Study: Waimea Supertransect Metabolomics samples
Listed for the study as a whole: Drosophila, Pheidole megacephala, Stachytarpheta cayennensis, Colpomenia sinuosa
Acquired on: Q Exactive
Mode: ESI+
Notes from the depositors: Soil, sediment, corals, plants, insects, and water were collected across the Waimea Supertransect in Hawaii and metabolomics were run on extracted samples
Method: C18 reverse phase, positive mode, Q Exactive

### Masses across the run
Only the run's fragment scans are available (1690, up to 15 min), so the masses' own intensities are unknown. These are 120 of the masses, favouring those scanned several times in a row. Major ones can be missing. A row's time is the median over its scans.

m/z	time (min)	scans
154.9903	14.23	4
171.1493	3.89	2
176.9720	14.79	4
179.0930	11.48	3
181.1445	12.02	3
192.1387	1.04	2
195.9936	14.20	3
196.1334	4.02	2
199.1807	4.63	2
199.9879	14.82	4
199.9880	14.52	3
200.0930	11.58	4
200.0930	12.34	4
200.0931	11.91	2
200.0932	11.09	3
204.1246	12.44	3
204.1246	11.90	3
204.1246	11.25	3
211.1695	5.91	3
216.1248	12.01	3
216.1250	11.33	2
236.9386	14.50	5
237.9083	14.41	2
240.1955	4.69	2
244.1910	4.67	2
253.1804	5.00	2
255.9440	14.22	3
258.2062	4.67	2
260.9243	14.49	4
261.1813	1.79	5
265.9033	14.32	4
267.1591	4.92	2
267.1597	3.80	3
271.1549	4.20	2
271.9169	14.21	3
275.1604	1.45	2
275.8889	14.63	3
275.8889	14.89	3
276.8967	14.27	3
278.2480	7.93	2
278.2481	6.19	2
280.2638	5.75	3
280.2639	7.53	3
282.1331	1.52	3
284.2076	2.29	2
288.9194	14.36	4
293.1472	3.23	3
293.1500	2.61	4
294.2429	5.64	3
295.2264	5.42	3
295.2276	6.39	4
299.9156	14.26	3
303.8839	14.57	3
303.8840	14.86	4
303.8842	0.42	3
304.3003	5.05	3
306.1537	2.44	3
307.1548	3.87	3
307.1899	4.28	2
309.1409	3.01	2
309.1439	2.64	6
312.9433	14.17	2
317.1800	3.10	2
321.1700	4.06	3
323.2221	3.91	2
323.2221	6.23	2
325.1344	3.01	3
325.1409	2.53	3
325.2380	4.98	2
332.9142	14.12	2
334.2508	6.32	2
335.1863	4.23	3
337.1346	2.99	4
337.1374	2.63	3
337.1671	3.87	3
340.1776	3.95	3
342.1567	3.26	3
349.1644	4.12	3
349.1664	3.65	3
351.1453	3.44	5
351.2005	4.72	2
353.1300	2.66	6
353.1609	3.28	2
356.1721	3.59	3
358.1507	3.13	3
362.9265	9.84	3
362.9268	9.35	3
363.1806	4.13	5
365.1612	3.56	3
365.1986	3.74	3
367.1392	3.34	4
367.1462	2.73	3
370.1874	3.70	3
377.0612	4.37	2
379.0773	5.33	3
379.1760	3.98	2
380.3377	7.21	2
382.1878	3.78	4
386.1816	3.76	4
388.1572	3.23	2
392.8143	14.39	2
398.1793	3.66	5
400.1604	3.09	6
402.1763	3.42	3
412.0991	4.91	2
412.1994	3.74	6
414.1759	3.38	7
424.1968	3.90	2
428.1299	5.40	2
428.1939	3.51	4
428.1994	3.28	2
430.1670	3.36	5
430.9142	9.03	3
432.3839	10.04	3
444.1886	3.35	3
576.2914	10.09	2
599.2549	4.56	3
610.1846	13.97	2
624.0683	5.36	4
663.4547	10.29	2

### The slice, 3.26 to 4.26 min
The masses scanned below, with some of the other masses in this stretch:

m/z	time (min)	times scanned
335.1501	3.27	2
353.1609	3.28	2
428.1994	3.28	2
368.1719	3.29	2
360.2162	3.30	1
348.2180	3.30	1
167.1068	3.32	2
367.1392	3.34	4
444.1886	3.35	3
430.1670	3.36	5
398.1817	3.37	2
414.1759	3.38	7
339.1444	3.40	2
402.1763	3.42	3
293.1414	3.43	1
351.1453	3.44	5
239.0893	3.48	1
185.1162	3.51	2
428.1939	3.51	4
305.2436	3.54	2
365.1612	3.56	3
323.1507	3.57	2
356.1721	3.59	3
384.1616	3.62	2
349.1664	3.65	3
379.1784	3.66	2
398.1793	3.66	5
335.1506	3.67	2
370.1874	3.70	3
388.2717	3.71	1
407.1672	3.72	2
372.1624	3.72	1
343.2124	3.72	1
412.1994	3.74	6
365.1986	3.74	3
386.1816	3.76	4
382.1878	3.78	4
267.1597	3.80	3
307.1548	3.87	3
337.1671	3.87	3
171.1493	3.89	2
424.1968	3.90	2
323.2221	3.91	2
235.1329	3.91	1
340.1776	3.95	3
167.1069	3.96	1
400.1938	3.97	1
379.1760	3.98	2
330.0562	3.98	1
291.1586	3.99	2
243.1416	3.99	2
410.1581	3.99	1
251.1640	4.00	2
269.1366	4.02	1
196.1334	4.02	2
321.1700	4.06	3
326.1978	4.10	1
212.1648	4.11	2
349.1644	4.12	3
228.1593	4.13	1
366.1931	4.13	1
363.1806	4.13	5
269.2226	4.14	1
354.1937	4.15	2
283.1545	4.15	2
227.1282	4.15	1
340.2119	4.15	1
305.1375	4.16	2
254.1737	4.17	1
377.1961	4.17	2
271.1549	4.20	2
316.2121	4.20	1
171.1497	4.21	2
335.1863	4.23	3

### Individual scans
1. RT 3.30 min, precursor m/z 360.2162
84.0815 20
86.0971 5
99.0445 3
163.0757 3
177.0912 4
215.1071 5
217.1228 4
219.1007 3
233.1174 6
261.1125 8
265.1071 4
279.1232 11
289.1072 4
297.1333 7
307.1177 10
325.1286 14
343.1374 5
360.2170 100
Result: By mass alone: 99.0445 C5H7O2+, 86.0971 C5H12N+, 84.0815 C5H10N+.

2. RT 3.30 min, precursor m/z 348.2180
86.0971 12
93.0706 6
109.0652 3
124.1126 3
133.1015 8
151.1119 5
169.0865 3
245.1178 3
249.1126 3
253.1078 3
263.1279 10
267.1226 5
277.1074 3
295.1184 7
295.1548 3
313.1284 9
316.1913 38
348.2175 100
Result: Ion C20H30NO4+, likely [M+H]+ of C20H29NO4; structure open. Estimated probability 0.79.
Peak assignments:
- m/z 86.0971 C5H12N+
- m/z 93.0706 C7H9+
- m/z 109.0652 C7H9O+
- m/z 124.1126 C8H14N+
- m/z 133.1015 C10H13+
- m/z 151.1119 C10H15O+
- m/z 169.0865 C9H13O3+
- m/z 245.1178 C15H17O3+
- m/z 249.1126 C14H17O4+
- m/z 263.1279 C15H19O4+
- m/z 316.1913 C19H26NO3+
- m/z 348.2175 precursor

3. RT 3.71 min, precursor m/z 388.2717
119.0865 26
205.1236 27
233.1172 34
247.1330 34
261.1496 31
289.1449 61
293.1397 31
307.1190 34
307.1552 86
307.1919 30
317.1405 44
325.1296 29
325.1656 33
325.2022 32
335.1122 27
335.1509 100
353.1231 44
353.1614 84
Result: Tentative composition C20H38NO6+. A better scan would help confirm this. Much of the strong signal is not assigned to this ion.

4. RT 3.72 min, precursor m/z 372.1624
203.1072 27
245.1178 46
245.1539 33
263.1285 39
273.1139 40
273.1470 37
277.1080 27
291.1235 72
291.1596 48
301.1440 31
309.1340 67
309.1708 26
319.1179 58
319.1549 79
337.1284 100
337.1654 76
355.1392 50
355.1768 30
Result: Unknown.

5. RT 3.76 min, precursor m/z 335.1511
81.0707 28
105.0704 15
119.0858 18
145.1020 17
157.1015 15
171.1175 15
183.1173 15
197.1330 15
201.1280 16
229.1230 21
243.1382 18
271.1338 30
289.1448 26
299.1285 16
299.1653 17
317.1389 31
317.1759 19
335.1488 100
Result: Ion C18H23O6+, likely [M+H]+ of C18H22O6; structure open. Estimated probability 0.73.
Peak assignments:
- m/z 81.0707 C6H9+
- m/z 105.0704 C8H9+
- m/z 119.0858 C9H11+
- m/z 145.1020 C11H13+
- m/z 157.1015 C12H13+
- m/z 171.1175 C13H15+
- m/z 183.1173 C14H15+
- m/z 197.1330 C15H17+
- m/z 201.1280 C14H17O+
- m/z 229.1230 C15H17O2+
- m/z 243.1382 C16H19O2+
- m/z 271.1338 C17H19O3+
- m/z 289.1448 C17H21O4+
- m/z 299.1285 C18H19O4+
- m/z 317.1389 C18H21O5+
- m/z 335.1488 precursor

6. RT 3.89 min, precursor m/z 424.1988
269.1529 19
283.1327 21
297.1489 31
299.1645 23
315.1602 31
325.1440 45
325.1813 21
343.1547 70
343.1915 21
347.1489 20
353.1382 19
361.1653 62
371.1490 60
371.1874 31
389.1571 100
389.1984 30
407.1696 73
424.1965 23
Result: Ion C21H30NO8+, likely [M+NH4]+ of C21H26O8; structure open. Estimated probability 0.93.
Peak assignments:
- m/z 297.1489 C19H21O3+
- m/z 299.1645 C19H23O3+
- m/z 315.1602 C19H23O4+
- m/z 325.1440 C20H21O4+
- m/z 343.1547 C20H23O5+
- m/z 361.1653 C20H25O6+
- m/z 371.1490 C21H23O6+
- m/z 424.1965 precursor

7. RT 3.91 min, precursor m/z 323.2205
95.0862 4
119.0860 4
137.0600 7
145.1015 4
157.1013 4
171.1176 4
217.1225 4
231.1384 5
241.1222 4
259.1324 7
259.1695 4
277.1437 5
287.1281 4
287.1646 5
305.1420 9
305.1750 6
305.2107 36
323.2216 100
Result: Neutral losses: H2O to 305.2107. By mass alone: 145.1015 C11H13+, 119.0860 C9H11+, 95.0862 C7H11+.

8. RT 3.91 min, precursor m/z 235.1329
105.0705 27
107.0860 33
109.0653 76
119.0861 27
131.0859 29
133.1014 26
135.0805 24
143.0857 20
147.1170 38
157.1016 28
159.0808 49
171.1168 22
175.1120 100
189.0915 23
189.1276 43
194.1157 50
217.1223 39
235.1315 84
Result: Neutral losses: H2O to 217.1223, CH2O2 to 189.1276, C2H6O to 189.0915, C2H4O2 to 175.1120. By mass alone: 171.1168 C13H15+, 157.1016 C12H13+, 147.1170 C11H15+, 143.0857 C11H11+, 133.1014 C10H13+, 131.0859 C10H11+, 119.0861 C9H11+, 109.0653 C7H9O+, 107.0860 C8H11+, 105.0705 C8H9+.

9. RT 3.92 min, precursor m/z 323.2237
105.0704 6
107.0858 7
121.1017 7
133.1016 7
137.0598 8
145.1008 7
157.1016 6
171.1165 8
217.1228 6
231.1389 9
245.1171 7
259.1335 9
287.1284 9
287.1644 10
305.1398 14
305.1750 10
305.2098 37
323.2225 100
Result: By mass alone: 133.1016 C10H13+, 121.1017 C9H13+, 107.0858 C8H11+, 105.0704 C8H9+.

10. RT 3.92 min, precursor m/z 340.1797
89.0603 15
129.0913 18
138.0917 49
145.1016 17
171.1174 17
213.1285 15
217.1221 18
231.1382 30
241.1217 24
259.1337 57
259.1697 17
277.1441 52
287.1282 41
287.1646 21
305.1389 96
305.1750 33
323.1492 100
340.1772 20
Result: By mass alone: 171.1174 C13H15+, 145.1016 C11H13+, 89.0603 C4H9O2+.

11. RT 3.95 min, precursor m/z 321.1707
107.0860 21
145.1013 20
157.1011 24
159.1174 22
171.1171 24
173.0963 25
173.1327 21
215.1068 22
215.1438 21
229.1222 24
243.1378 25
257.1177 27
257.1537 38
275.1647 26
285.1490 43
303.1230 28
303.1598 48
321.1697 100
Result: Ion C18H25O5+, likely [M+H]+ of C18H24O5; structure open. Estimated probability 0.88.
Peak assignments:
- m/z 107.0860 C8H11+
- m/z 145.1013 C11H13+
- m/z 157.1011 C12H13+
- m/z 159.1174 C12H15+
- m/z 171.1171 C13H15+
- m/z 173.0963 C12H13O+
- m/z 173.1327 C13H17+
- m/z 215.1068 C14H15O2+
- m/z 215.1438 C15H19O+
- m/z 257.1177 C16H17O3+
- m/z 257.1537 C17H21O2+
- m/z 275.1647 C17H23O3+
- m/z 285.1490 C18H21O3+
- m/z 303.1598 C18H23O4+
- m/z 321.1697 precursor

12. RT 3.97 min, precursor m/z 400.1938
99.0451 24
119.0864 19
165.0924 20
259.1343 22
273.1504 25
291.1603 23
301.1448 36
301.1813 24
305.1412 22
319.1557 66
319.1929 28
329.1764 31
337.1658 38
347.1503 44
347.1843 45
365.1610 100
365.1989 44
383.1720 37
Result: By mass alone: 165.0924 C10H13O2+, 119.0864 C9H11+, 99.0451 C5H7O2+.

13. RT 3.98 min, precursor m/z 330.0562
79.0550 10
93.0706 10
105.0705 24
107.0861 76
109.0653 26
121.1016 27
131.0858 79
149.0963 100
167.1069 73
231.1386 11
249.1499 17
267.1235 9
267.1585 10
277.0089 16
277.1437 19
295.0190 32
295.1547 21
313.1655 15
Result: Neutral losses: H2O + NH3 to 295.0190. By mass alone: 121.1016 C9H13+, 109.0653 C7H9O+, 107.0861 C8H11+, 105.0705 C8H9+, 93.0706 C7H9+, 79.0550 C6H7+.

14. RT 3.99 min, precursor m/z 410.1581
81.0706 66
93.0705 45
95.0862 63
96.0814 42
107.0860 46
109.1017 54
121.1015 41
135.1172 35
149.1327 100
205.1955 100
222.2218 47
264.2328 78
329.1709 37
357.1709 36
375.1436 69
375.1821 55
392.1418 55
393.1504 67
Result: Tentative composition C21H25NNaO6+. Estimated probability 0.61.
Peak assignments:
- m/z 81.0706 C6H9+
- m/z 93.0705 C7H9+
- m/z 95.0862 C7H11+
- m/z 96.0814 C6H10N+
- m/z 107.0860 C8H11+
- m/z 109.1017 C8H13+
- m/z 121.1015 C9H13+
- m/z 135.1172 C10H15+
- m/z 149.1327 C11H17+
- m/z 357.1709 C21H25O5+

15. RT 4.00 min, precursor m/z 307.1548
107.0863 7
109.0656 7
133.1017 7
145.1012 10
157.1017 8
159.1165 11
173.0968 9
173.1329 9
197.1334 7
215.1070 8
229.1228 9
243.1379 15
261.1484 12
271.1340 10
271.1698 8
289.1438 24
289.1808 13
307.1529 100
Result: Neutral losses: 2 H2O to 271.1340, C6H10O5 to 145.1012. By mass alone: 173.1329 C13H17+, 157.1017 C12H13+, 145.1012 C11H13+, 133.1017 C10H13+, 109.0656 C7H9O+, 107.0863 C8H11+.

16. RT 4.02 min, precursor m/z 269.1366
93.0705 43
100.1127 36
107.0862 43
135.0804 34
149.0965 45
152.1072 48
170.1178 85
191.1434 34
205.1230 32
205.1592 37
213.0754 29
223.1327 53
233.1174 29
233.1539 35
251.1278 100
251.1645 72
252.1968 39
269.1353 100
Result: Neutral losses: H2O to 251.1278, 2 H2O to 233.1174, CH2O2 to 223.1327, C4H8 to 213.0754. By mass alone: 107.0862 C8H11+, 100.1127 C6H14N+, 93.0705 C7H9+.

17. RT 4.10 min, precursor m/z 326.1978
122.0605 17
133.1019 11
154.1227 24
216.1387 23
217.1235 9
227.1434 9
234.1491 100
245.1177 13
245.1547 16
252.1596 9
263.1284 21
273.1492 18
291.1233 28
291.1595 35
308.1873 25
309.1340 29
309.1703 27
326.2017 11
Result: Tentative composition C17H28NO5+. This spectrum alone may not be enough to confirm it. Estimated probability 0.52.
Peak assignments:
- m/z 122.0605 C7H8NO+
- m/z 133.1019 C10H13+
- m/z 154.1227 C9H16NO+
- m/z 216.1387 C14H18NO+
- m/z 217.1235 C14H17O2+
- m/z 227.1434 C16H19O+
- m/z 234.1491 C14H20NO2+
- m/z 245.1177 C15H17O3+
- m/z 245.1547 C16H21O2+
- m/z 252.1596 C14H22NO3+
- m/z 263.1284 C15H19O4+
- m/z 273.1492 C17H21O3+
- m/z 291.1595 C17H23O4+
- m/z 308.1873 C17H26NO4+
- m/z 309.1703 C17H25O5+

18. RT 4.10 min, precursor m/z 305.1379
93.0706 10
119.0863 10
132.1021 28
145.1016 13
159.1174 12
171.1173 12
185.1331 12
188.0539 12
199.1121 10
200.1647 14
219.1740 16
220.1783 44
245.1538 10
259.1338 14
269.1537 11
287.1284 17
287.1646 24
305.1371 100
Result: Tentative composition C15H22NaO5+.

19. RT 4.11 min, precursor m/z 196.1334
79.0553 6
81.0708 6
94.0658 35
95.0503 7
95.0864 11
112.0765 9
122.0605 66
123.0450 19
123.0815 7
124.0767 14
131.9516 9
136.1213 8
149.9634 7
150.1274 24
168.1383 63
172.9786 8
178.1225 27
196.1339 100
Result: The ion is C11H18NO2+. Estimated probability 0.99.
Peak assignments:
- m/z 79.0553 C6H7+
- m/z 81.0708 C6H9+
- m/z 94.0658 C6H8N+
- m/z 95.0503 C6H7O+
- m/z 95.0864 C7H11+
- m/z 112.0765 C6H10NO+
- m/z 122.0605 C7H8NO+
- m/z 123.0450 C7H7O2+
- m/z 123.0815 C8H11O+
- m/z 124.0767 C7H10NO+
- m/z 168.1383 C10H18NO+
- m/z 178.1225 C11H16NO+
- m/z 196.1339 precursor

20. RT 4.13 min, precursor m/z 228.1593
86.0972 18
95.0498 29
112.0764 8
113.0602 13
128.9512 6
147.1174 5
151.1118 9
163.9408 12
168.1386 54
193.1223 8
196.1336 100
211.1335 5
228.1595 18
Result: Ion C12H22NO3+, likely [M+H]+ of C12H21NO3; structure open. Estimated probability 0.73.
Peak assignments:
- m/z 86.0972 C5H12N+
- m/z 95.0498 C6H7O+
- m/z 112.0764 C6H10NO+
- m/z 113.0602 C6H9O2+
- m/z 147.1174 C11H15+
- m/z 151.1118 C10H15O+
- m/z 168.1386 C10H18NO+
- m/z 193.1223 C12H17O2+
- m/z 196.1336 C11H18NO2+
- m/z 211.1335 C12H19O3+
- m/z 228.1595 precursor

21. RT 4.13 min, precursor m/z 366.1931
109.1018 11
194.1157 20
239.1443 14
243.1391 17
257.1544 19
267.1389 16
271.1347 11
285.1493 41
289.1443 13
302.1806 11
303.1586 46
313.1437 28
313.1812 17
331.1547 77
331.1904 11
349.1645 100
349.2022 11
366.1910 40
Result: Ion C19H28NO6+, likely [M+NH4]+ of C19H24O6; structure open. Estimated probability 0.96.
Peak assignments:
- m/z 109.1018 C8H13+
- m/z 239.1443 C17H19O+
- m/z 243.1391 C16H19O2+
- m/z 257.1544 C17H21O2+
- m/z 267.1389 C18H19O2+
- m/z 271.1347 C17H19O3+
- m/z 285.1493 C18H21O3+
- m/z 289.1443 C17H21O4+
- m/z 313.1437 C19H21O4+
- m/z 331.1547 C19H23O5+
- m/z 366.1910 precursor

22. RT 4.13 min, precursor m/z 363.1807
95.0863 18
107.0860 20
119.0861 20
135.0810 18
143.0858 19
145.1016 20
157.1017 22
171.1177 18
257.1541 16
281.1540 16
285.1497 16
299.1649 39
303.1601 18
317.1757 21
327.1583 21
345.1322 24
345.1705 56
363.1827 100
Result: Ion C20H27O6+, likely [M+H]+ of C20H26O6; structure open. Estimated probability 0.89.
Peak assignments:
- m/z 95.0863 C7H11+
- m/z 107.0860 C8H11+
- m/z 119.0861 C9H11+
- m/z 135.0810 C9H11O+
- m/z 143.0858 C11H11+
- m/z 145.1016 C11H13+
- m/z 157.1017 C12H13+
- m/z 171.1177 C13H15+
- m/z 257.1541 C17H21O2+
- m/z 281.1540 C19H21O2+
- m/z 285.1497 C18H21O3+
- m/z 299.1649 C19H23O3+
- m/z 303.1601 C18H23O4+
- m/z 317.1757 C19H25O4+
- m/z 345.1705 C20H25O5+
- m/z 363.1827 precursor

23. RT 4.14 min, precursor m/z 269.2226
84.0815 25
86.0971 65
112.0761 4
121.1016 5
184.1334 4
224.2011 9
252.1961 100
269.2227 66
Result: The ion is C15H29N2O2+. Estimated probability 0.98.
Peak assignments:
- m/z 84.0815 C5H10N+
- m/z 86.0971 C5H12N+
- m/z 112.0761 C6H10NO+
- m/z 121.1016 C9H13+
- m/z 184.1334 C10H18NO2+
- m/z 224.2011 C14H26NO+
- m/z 252.1961 C15H26NO2+
- m/z 269.2227 precursor

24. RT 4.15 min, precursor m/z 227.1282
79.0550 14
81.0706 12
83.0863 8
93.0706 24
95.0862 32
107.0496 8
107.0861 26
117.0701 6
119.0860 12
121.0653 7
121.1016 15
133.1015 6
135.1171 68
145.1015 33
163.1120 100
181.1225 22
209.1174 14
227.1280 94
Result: Ion C12H19O4+, likely [M+H]+ of C12H18O4; structure open. Estimated probability 0.85.
Peak assignments:
- m/z 79.0550 C6H7+
- m/z 81.0706 C6H9+
- m/z 83.0863 C6H11+
- m/z 93.0706 C7H9+
- m/z 95.0862 C7H11+
- m/z 107.0496 C7H7O+
- m/z 107.0861 C8H11+
- m/z 117.0701 C9H9+
- m/z 119.0860 C9H11+
- m/z 121.0653 C8H9O+
- m/z 121.1016 C9H13+
- m/z 133.1015 C10H13+
- m/z 135.1171 C10H15+
- m/z 145.1015 C11H13+
- m/z 163.1120 C11H15O+
- m/z 181.1225 C11H17O2+
- m/z 209.1174 C12H17O3+
- m/z 227.1280 precursor

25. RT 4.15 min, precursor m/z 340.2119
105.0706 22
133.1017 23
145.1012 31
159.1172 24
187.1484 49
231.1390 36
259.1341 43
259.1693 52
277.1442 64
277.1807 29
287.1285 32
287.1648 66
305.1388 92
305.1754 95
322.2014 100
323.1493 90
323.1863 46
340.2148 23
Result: Tentative composition C18H30NO5+. Estimated probability 0.63.
Peak assignments:
- m/z 105.0706 C8H9+
- m/z 133.1017 C10H13+
- m/z 145.1012 C11H13+
- m/z 159.1172 C12H15+
- m/z 187.1484 C14H19+
- m/z 231.1390 C15H19O2+
- m/z 259.1341 C16H19O3+
- m/z 259.1693 C17H23O2+
- m/z 277.1442 C16H21O4+
- m/z 277.1807 C17H25O3+
- m/z 287.1648 C18H23O3+
- m/z 305.1754 C18H25O4+
- m/z 322.2014 C18H28NO4+
- m/z 323.1863 C18H27O5+
- m/z 340.2148 precursor

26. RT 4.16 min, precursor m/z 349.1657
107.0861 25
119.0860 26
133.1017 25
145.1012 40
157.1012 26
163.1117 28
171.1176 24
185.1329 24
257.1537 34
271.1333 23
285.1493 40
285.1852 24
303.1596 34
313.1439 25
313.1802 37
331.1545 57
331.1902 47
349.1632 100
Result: By mass alone: 171.1176 C13H15+, 157.1012 C12H13+, 145.1012 C11H13+, 133.1017 C10H13+, 119.0860 C9H11+, 107.0861 C8H11+.

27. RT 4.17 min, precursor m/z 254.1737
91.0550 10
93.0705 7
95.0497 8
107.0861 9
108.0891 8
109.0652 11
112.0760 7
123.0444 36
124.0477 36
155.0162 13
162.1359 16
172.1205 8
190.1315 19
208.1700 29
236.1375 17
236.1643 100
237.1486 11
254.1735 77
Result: Neutral losses: NH3 to 237.1486, H2O to 236.1643, CH2O2 to 208.1700. By mass alone: 123.0444 C7H7O2+, 112.0760 C6H10NO+, 109.0652 C7H9O+, 107.0861 C8H11+, 95.0497 C6H7O+, 93.0705 C7H9+.

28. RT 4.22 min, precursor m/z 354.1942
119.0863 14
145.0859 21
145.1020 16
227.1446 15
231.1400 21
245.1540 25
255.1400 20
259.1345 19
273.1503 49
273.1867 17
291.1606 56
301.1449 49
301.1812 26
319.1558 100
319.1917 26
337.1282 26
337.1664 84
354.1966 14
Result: By mass alone: 145.1020 C11H13+, 119.0863 C9H11+.

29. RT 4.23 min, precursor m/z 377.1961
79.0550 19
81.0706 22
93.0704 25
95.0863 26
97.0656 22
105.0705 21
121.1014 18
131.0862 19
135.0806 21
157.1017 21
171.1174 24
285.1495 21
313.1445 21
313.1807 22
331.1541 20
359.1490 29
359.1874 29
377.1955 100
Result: Ion C21H29O6+, likely [M+H]+ of C21H28O6; structure open. Estimated probability 0.84.
Peak assignments:
- m/z 79.0550 C6H7+
- m/z 81.0706 C6H9+
- m/z 93.0704 C7H9+
- m/z 95.0863 C7H11+
- m/z 97.0656 C6H9O+
- m/z 105.0705 C8H9+
- m/z 121.1014 C9H13+
- m/z 131.0862 C10H11+
- m/z 135.0806 C9H11O+
- m/z 157.1017 C12H13+
- m/z 171.1174 C13H15+
- m/z 285.1495 C18H21O3+
- m/z 313.1445 C19H21O4+
- m/z 313.1807 C20H25O3+
- m/z 331.1541 C19H23O5+
- m/z 359.1874 C21H27O5+
- m/z 377.1955 precursor

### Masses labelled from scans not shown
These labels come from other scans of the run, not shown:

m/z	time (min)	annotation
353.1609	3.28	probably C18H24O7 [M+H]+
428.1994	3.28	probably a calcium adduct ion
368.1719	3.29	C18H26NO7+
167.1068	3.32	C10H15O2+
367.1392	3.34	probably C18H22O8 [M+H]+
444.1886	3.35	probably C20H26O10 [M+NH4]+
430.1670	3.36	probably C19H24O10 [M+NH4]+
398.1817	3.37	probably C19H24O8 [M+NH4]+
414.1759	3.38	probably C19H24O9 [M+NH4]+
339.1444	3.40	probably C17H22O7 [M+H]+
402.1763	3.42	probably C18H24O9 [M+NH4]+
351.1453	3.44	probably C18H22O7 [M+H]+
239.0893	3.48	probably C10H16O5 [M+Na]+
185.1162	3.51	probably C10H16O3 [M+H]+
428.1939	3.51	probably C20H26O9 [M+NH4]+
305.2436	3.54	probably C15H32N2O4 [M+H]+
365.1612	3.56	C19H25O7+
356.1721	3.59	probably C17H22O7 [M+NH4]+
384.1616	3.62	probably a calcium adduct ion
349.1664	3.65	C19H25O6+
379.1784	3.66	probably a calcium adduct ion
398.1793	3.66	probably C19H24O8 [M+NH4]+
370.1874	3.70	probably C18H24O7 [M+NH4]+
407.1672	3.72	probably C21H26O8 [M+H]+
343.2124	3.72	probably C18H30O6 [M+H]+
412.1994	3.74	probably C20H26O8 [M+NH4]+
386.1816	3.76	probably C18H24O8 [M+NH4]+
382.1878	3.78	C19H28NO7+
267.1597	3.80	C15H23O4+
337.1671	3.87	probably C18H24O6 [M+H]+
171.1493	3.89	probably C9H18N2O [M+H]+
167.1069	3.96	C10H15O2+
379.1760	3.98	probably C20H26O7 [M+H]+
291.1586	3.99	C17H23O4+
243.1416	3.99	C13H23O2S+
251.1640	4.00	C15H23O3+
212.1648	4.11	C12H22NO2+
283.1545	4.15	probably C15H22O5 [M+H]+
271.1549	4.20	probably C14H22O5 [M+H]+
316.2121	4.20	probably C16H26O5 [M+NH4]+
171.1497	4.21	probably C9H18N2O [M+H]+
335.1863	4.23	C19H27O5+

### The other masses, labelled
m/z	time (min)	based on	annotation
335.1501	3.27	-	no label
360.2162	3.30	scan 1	no label
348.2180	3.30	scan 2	probably C20H29NO4 [M+H]+
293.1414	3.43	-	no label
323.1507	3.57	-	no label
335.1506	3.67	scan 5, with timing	probably [M+H-H2O]+ of the molecule that gives 370.1874 (C18H24O7)
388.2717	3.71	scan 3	tentatively C20H38NO6+ (the spectrum may be mixed)
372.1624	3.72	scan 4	no label
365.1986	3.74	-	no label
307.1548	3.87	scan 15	no label
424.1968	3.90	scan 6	probably C21H26O8 [M+NH4]+
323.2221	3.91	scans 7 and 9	no label
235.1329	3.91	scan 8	no label
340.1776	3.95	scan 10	no label
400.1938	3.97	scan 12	no label
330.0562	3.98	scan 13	no label
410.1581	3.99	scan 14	tentatively C21H25NNaO6+
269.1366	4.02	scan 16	no label
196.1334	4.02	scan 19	C11H18NO2+
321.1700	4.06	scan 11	probably C18H24O5 [M+H]+
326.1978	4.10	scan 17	tentatively C17H28NO5+
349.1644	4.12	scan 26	no label
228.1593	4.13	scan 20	probably C12H21NO3 [M+H]+
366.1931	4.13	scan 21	probably C19H24O6 [M+NH4]+
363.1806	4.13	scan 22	probably C20H26O6 [M+H]+
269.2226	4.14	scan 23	C15H29N2O2+
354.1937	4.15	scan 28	no label
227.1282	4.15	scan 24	probably C12H18O4 [M+H]+
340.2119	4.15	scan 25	tentatively C18H30NO5+
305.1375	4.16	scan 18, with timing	probably [M+Na]+ of the molecule that gives 283.1545 (C15H22O5)
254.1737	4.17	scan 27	no label
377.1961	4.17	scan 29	probably C21H28O6 [M+H]+

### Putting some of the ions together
- At 3.70 min, 2 masses probably come from one molecule, C18H24O7: 370.1874 [M+NH4]+ and 335.1506 [M+H-H2O]+.
- At 4.15 min, 2 masses probably come from one molecule, C15H22O5: 283.1545 [M+H]+ and 305.1375 [M+Na]+.